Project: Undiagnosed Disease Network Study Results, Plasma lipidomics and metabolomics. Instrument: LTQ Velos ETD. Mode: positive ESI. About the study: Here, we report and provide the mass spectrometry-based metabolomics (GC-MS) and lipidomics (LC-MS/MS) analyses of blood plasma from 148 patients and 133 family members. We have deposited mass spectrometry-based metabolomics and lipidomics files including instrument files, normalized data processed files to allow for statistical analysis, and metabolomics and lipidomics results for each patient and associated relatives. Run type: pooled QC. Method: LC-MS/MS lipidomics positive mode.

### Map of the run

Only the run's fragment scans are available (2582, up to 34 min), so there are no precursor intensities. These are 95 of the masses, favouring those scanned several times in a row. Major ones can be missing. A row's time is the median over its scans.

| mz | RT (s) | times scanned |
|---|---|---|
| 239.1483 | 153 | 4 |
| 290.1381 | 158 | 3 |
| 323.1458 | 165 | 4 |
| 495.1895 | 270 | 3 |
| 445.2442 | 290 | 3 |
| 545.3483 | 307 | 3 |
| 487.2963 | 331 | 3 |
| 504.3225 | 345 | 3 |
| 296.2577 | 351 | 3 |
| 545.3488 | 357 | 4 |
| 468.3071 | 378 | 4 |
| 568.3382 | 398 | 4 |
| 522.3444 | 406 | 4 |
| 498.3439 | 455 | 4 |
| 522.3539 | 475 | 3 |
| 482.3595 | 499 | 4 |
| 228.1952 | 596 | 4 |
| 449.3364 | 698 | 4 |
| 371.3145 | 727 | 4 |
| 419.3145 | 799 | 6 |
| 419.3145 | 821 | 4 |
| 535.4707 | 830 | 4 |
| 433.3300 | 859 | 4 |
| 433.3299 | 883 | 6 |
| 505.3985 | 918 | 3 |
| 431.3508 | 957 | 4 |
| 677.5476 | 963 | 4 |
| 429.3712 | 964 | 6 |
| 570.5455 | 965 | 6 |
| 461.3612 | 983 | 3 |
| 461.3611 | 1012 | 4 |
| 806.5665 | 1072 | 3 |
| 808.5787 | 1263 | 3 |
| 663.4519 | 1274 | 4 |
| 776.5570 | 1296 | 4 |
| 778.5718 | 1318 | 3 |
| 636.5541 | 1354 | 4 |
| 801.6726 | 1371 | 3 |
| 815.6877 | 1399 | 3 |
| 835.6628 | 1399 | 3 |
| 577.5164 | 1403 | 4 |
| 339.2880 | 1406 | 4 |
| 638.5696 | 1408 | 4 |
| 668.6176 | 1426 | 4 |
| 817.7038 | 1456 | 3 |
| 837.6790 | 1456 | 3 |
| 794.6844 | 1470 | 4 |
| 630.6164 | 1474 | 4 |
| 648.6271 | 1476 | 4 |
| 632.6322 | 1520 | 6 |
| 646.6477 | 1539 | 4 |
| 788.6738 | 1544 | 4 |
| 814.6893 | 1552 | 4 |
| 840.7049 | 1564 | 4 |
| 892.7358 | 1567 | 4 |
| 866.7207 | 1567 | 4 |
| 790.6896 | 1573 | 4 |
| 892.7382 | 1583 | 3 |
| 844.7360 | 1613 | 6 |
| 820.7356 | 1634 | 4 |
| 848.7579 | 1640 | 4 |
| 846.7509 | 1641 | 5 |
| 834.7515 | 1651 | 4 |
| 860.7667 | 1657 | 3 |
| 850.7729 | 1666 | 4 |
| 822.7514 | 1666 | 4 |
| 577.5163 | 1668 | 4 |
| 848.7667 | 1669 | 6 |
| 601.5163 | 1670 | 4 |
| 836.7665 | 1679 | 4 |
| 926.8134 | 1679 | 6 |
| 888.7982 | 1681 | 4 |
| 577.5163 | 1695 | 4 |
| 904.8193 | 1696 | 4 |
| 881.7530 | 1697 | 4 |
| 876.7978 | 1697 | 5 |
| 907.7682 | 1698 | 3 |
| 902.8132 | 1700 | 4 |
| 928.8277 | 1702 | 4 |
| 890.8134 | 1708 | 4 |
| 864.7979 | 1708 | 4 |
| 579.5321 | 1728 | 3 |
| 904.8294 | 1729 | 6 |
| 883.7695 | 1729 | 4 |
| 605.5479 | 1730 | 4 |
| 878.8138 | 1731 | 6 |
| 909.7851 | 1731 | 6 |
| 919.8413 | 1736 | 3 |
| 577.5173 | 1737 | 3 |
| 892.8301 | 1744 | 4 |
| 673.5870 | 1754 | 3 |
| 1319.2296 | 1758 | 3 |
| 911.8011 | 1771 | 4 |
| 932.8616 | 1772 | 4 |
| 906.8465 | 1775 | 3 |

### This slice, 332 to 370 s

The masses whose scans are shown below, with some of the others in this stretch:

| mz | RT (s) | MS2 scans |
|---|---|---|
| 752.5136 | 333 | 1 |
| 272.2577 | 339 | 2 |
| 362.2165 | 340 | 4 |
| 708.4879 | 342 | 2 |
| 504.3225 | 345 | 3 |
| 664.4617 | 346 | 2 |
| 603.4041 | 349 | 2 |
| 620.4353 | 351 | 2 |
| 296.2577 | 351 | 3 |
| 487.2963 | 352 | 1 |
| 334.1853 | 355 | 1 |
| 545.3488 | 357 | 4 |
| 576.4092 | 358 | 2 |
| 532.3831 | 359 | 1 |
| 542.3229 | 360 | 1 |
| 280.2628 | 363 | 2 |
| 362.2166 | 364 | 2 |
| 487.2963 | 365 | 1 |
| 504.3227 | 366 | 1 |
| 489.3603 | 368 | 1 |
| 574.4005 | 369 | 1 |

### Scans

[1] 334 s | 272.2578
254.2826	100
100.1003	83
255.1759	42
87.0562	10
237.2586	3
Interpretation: Ion formula C16H34NO2+; adduct and structure open. This scan alone may not settle the call.

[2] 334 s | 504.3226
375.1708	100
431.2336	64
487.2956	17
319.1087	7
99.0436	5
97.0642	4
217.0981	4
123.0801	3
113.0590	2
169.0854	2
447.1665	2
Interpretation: Assigned ions: 487.2956 C29H44O4P+, 431.2336 C25H36O4P+, 375.1708 C21H28O4P+. Best ion formula, uncertain: C29H47NO4P+. (p = 0.59).
Ranked candidates for C29H43O4P [M+NH4]+: CC(C)(C)c1cc2c(c(C(C)(C)C)c1)OP(=O)(O)Oc1c(cc(C(C)(C)C)cc1C(C)(C)C)C2, p=0.47; none of these, p=0.53

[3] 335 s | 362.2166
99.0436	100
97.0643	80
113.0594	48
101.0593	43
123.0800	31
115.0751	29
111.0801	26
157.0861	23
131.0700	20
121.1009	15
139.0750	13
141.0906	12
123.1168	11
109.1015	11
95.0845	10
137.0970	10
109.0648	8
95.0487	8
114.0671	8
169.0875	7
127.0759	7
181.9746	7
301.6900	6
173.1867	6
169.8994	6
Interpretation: Ion C17H32NO7+, likely [M+NH4]+ of C17H28O7; structure open. (p = 0.79)

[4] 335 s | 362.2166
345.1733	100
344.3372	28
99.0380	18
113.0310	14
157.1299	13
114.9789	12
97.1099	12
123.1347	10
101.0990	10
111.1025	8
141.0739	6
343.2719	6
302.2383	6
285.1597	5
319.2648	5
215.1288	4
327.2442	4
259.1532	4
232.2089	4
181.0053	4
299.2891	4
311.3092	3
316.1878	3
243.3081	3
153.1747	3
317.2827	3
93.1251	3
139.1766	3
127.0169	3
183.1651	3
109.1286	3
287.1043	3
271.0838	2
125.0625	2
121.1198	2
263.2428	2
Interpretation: Ion formula C17H32NO7+; adduct and structure open. This scan alone may not settle the call. Much of the strong signal is not assigned to this ion.

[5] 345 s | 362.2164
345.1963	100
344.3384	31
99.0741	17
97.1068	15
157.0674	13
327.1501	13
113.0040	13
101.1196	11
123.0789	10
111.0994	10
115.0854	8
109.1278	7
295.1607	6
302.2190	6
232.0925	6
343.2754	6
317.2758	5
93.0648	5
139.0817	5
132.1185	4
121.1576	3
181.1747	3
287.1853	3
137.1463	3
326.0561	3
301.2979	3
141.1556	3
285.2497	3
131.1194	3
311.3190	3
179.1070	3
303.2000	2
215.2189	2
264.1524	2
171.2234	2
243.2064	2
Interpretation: Ion formula C17H32NO7+; adduct and structure open. This scan alone may not settle the call. Much of the strong signal is not assigned to this ion.

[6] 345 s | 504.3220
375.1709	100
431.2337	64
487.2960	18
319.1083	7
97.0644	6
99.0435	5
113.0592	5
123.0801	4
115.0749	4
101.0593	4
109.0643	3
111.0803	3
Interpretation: Best ion formula, uncertain: C29H47NO4P+. (p = 0.59).
Ranked candidates for C29H43O4P [M+NH4]+: CC(C)(C)c1cc2c(c(C(C)(C)C)c1)OP(=O)(O)Oc1c(cc(C(C)(C)C)cc1C(C)(C)C)C2, p=0.47; none of these, p=0.53

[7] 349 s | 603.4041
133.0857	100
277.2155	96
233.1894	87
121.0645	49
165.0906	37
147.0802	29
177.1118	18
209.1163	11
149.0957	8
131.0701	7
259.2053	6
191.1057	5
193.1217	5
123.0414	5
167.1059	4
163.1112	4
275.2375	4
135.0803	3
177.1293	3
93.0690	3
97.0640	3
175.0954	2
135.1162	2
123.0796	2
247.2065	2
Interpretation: Ranked ion formulas (unconfirmed): C39H55O5+, score 0.32. Small ions: 149.0957 C10H13O+, 133.0857 C6H13O3+, 131.0701 C6H11O3+, 121.0645 C8H9O+.

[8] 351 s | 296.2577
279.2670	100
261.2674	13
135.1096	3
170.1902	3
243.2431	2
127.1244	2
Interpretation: Best ion formula, uncertain: C18H34NO2+. This scan alone may not settle the call. Much of the strong signal is not assigned to this ion.

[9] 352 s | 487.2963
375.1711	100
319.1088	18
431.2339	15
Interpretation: [M+H]+ of C29H43O4P; best candidate, uncertain: CC(C)(C)c1cc2c(c(C(C)(C)C)c1)OP(=O)(O)Oc1c(cc(C(C)(C)C)cc1C(C)(C)C)C2. (p = 0.53). Class: Organic phosphoric acids and derivatives.
Ranked candidates for C29H43O4P [M+H]+: CC(C)(C)c1cc2c(c(C(C)(C)C)c1)OP(=O)(O)Oc1c(cc(C(C)(C)C)cc1C(C)(C)C)C2, p=0.53; CC(C)(C)c1ccc2c(C(C)(C)C)c1Cc1c(C(C)(C)C)ccc(c1C(C)(C)C)OP(=O)(O)O2, p=0.04; COP1(=O)Oc2c(cc(C(C)(C)C)cc2C(C)(C)C)-c2cc(C(C)(C)C)cc(C(C)(C)C)c2O1, p=0.04; CC(C)(C)c1cc2c(c(C(C)(C)C)c1)Cc1c(cc(C(C)(C)C)cc1C(C)(C)C)OP(=O)(O)O2, p=0.04; none of these, p=0.35

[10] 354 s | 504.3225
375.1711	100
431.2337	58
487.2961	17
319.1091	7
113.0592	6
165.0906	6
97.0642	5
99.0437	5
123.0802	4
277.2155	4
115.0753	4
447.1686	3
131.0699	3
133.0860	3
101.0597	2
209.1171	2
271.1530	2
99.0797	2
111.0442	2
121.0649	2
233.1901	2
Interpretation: Fragment formulas: 487.2961 C29H44O4P+, 431.2337 C25H36O4P+, 375.1711 C21H28O4P+. Best ion formula, uncertain: C29H47NO4P+. (p = 0.59).
Ranked candidates for C29H43O4P [M+NH4]+: CC(C)(C)c1cc2c(c(C(C)(C)C)c1)OP(=O)(O)Oc1c(cc(C(C)(C)C)cc1C(C)(C)C)C2, p=0.47; none of these, p=0.53

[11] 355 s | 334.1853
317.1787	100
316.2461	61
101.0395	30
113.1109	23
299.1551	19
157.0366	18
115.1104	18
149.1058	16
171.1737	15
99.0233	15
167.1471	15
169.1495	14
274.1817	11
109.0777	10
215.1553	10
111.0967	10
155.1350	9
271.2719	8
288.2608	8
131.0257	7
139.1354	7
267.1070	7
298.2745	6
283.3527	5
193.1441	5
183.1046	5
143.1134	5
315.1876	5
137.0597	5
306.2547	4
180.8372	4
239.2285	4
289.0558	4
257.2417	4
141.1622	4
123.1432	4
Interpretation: Ion formula C15H28NO7+; adduct and structure open. This scan alone may not settle the call. Much of the strong signal is not assigned to this ion.

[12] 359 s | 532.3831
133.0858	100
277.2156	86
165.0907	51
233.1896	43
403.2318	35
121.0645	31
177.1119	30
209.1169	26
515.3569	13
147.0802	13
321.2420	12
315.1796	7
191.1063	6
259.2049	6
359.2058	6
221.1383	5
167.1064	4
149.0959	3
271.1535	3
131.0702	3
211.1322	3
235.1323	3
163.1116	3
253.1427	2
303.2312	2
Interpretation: Assigned ions: 277.2156 C18H29O2+, 165.0907 C10H13O2+. Likely CC(C)(C)CC(C)(C)c1ccc(OCCOCCOCCOCCOCCOCCOCCO)cc1 (C28H50O8, [M+NH4]+). (p = 0.74). Class: Benzene and substituted derivatives.
Ranked candidates for C28H50O8 [M+NH4]+: CC(C)(C)CC(C)(C)c1ccc(OCCOCCOCCOCCOCCOCCOCCO)cc1, p=0.74; none of these, p=0.26

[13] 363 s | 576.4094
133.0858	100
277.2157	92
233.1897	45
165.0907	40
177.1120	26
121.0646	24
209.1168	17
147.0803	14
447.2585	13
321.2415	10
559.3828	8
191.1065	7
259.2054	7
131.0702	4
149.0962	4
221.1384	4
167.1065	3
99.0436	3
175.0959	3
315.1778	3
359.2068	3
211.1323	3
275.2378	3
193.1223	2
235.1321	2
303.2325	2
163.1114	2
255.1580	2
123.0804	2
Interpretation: [M+NH4]+ of C30H54O9; best candidate, uncertain: Anapoe-X-114, CC(C)(C)CC(C)(C)c1ccc(OCCOCCOCCOCCOCCOCCOCCOCCO)cc1. (p = 0.61). Class: Benzene and substituted derivatives.
Ranked candidates for C30H54O9 [M+NH4]+: Anapoe-X-114, CC(C)(C)CC(C)(C)c1ccc(OCCOCCOCCOCCOCCOCCOCCOCCO)cc1, p=0.61; none of these, p=0.39

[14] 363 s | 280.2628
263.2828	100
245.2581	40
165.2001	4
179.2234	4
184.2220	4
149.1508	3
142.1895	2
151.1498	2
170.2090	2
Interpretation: Ion formula C18H34NO+; adduct and structure open. This scan alone may not settle the call. Much of the strong signal is not assigned to this ion.

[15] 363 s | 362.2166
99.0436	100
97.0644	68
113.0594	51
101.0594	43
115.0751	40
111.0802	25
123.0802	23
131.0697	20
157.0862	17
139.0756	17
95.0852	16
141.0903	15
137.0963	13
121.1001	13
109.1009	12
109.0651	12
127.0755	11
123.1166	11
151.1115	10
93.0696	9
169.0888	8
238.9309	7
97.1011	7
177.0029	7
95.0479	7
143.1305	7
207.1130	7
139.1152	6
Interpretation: Peaks explained: 99.0436 C5H7O2+, 97.0644 C6H9O+. Ion C17H32NO7+, likely [M+NH4]+ of C17H28O7; structure open. (p = 0.78)

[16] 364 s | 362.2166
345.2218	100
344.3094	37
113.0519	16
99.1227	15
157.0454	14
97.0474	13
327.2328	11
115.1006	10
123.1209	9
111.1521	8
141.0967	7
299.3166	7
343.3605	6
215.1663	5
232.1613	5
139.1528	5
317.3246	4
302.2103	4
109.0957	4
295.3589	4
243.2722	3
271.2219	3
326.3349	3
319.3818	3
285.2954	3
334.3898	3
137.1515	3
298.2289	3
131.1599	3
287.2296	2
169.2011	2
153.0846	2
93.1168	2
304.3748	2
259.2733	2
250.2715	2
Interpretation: Ion formula C17H32NO7+; adduct and structure open. This scan alone may not settle the call. Much of the strong signal is not assigned to this ion.

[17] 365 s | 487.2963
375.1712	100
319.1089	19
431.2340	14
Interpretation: Fragments: 431.2340 C25H36O4P+, 375.1712 C21H28O4P+, 319.1089 C17H20O4P+. [M+H]+ of C29H43O4P; best candidate, uncertain: CC(C)(C)c1cc2c(c(C(C)(C)C)c1)OP(=O)(O)Oc1c(cc(C(C)(C)C)cc1C(C)(C)C)C2. (p = 0.54). Class: Organic phosphoric acids and derivatives.
Ranked candidates for C29H43O4P [M+H]+: CC(C)(C)c1cc2c(c(C(C)(C)C)c1)OP(=O)(O)Oc1c(cc(C(C)(C)C)cc1C(C)(C)C)C2, p=0.54; CC(C)(C)c1ccc2c(C(C)(C)C)c1Cc1c(C(C)(C)C)ccc(c1C(C)(C)C)OP(=O)(O)O2, p=0.04; COP1(=O)Oc2c(cc(C(C)(C)C)cc2C(C)(C)C)-c2cc(C(C)(C)C)cc(C(C)(C)C)c2O1, p=0.04; CC(C)(C)c1cc2c(c(C(C)(C)C)c1)Cc1c(cc(C(C)(C)C)cc1C(C)(C)C)OP(=O)(O)O2, p=0.04; none of these, p=0.34

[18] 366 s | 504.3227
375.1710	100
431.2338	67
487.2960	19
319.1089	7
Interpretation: Appears at about the same time as scan 17, and the two masses fit one molecule, C29H43O4P, as [M+H]+ there and [M+NH4]+ here. That would make the ion C29H47NO4P+.
Ranked candidates for C29H43O4P [M+NH4]+: CC(C)(C)c1cc2c(c(C(C)(C)C)c1)OP(=O)(O)Oc1c(cc(C(C)(C)C)cc1C(C)(C)C)C2, p=0.47; none of these, p=0.53

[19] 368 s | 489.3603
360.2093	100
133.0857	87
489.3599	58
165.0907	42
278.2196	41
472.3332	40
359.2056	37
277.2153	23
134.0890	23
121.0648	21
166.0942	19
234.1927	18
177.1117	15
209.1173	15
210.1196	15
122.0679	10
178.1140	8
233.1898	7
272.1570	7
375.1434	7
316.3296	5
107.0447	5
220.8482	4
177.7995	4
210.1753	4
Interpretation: Ion formula C26H50NO7+; adduct and structure open. The selected precursor is its M+1 isotope peak.

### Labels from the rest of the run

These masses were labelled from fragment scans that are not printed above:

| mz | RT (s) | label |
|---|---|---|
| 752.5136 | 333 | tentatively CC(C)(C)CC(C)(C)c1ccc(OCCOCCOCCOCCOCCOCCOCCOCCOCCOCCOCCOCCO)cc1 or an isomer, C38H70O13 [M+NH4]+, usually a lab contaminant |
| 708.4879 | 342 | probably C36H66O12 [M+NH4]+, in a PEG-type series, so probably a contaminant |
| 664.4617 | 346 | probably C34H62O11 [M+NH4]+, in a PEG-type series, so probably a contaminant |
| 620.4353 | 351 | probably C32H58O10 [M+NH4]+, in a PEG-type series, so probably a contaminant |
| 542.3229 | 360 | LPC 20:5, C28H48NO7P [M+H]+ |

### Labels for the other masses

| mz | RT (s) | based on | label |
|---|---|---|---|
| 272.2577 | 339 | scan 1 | probably C16H34NO2+ |
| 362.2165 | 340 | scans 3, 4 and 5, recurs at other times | probably C17H28O7 [M+NH4]+ (perhaps background, or a peak's tail) |
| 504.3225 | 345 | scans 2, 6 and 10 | tentatively C29H47NO4P+ |
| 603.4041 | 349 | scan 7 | unlabelled |
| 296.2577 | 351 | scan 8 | tentatively C18H34NO2+ (the spectrum may be mixed) |
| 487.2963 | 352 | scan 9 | tentatively CC(C)(C)c1cc2c(c(C(C)(C)C)c1)OP(=O)(O)Oc1c(cc(C(C)(C)C)cc1C(C)(C)C)C2, C29H43O4P [M+H]+, usually a lab contaminant |
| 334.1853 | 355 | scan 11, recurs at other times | probably C15H28NO7+ (the spectrum may be mixed) (perhaps background, or a peak's tail) |
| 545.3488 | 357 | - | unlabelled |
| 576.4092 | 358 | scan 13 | tentatively Anapoe-X-114, C30H54O9 [M+NH4]+, usually a lab contaminant |
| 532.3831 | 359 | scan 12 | likely CC(C)(C)CC(C)(C)c1ccc(OCCOCCOCCOCCOCCOCCOCCO)cc1, C28H50O8 [M+NH4]+, usually a lab contaminant |
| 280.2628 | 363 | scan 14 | probably C18H34NO+ (the spectrum may be mixed) |
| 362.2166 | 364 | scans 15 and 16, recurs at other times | probably C17H28O7 [M+NH4]+ (perhaps background, or a peak's tail) |
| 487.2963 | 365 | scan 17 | tentatively CC(C)(C)c1cc2c(c(C(C)(C)C)c1)OP(=O)(O)Oc1c(cc(C(C)(C)C)cc1C(C)(C)C)C2, C29H43O4P [M+H]+, usually a lab contaminant |
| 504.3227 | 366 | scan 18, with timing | probably [M+NH4]+ of the molecule that gives 487.2963 (C29H43O4P), usually a lab contaminant |
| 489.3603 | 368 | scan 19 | perhaps an isotope peak of C26H50NO7+ |
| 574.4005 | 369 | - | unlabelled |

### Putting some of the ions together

- At 365 s, 2 masses probably come from one molecule, tentatively CC(C)(C)c1cc2c(c(C(C)(C)C)c1)OP(=O)(O)Oc1c(cc(C(C)(C)C)cc1C(C)(C)C)C2 (C29H43O4P), usually a lab contaminant: 487.2963 [M+H]+ and 504.3227 [M+NH4]+.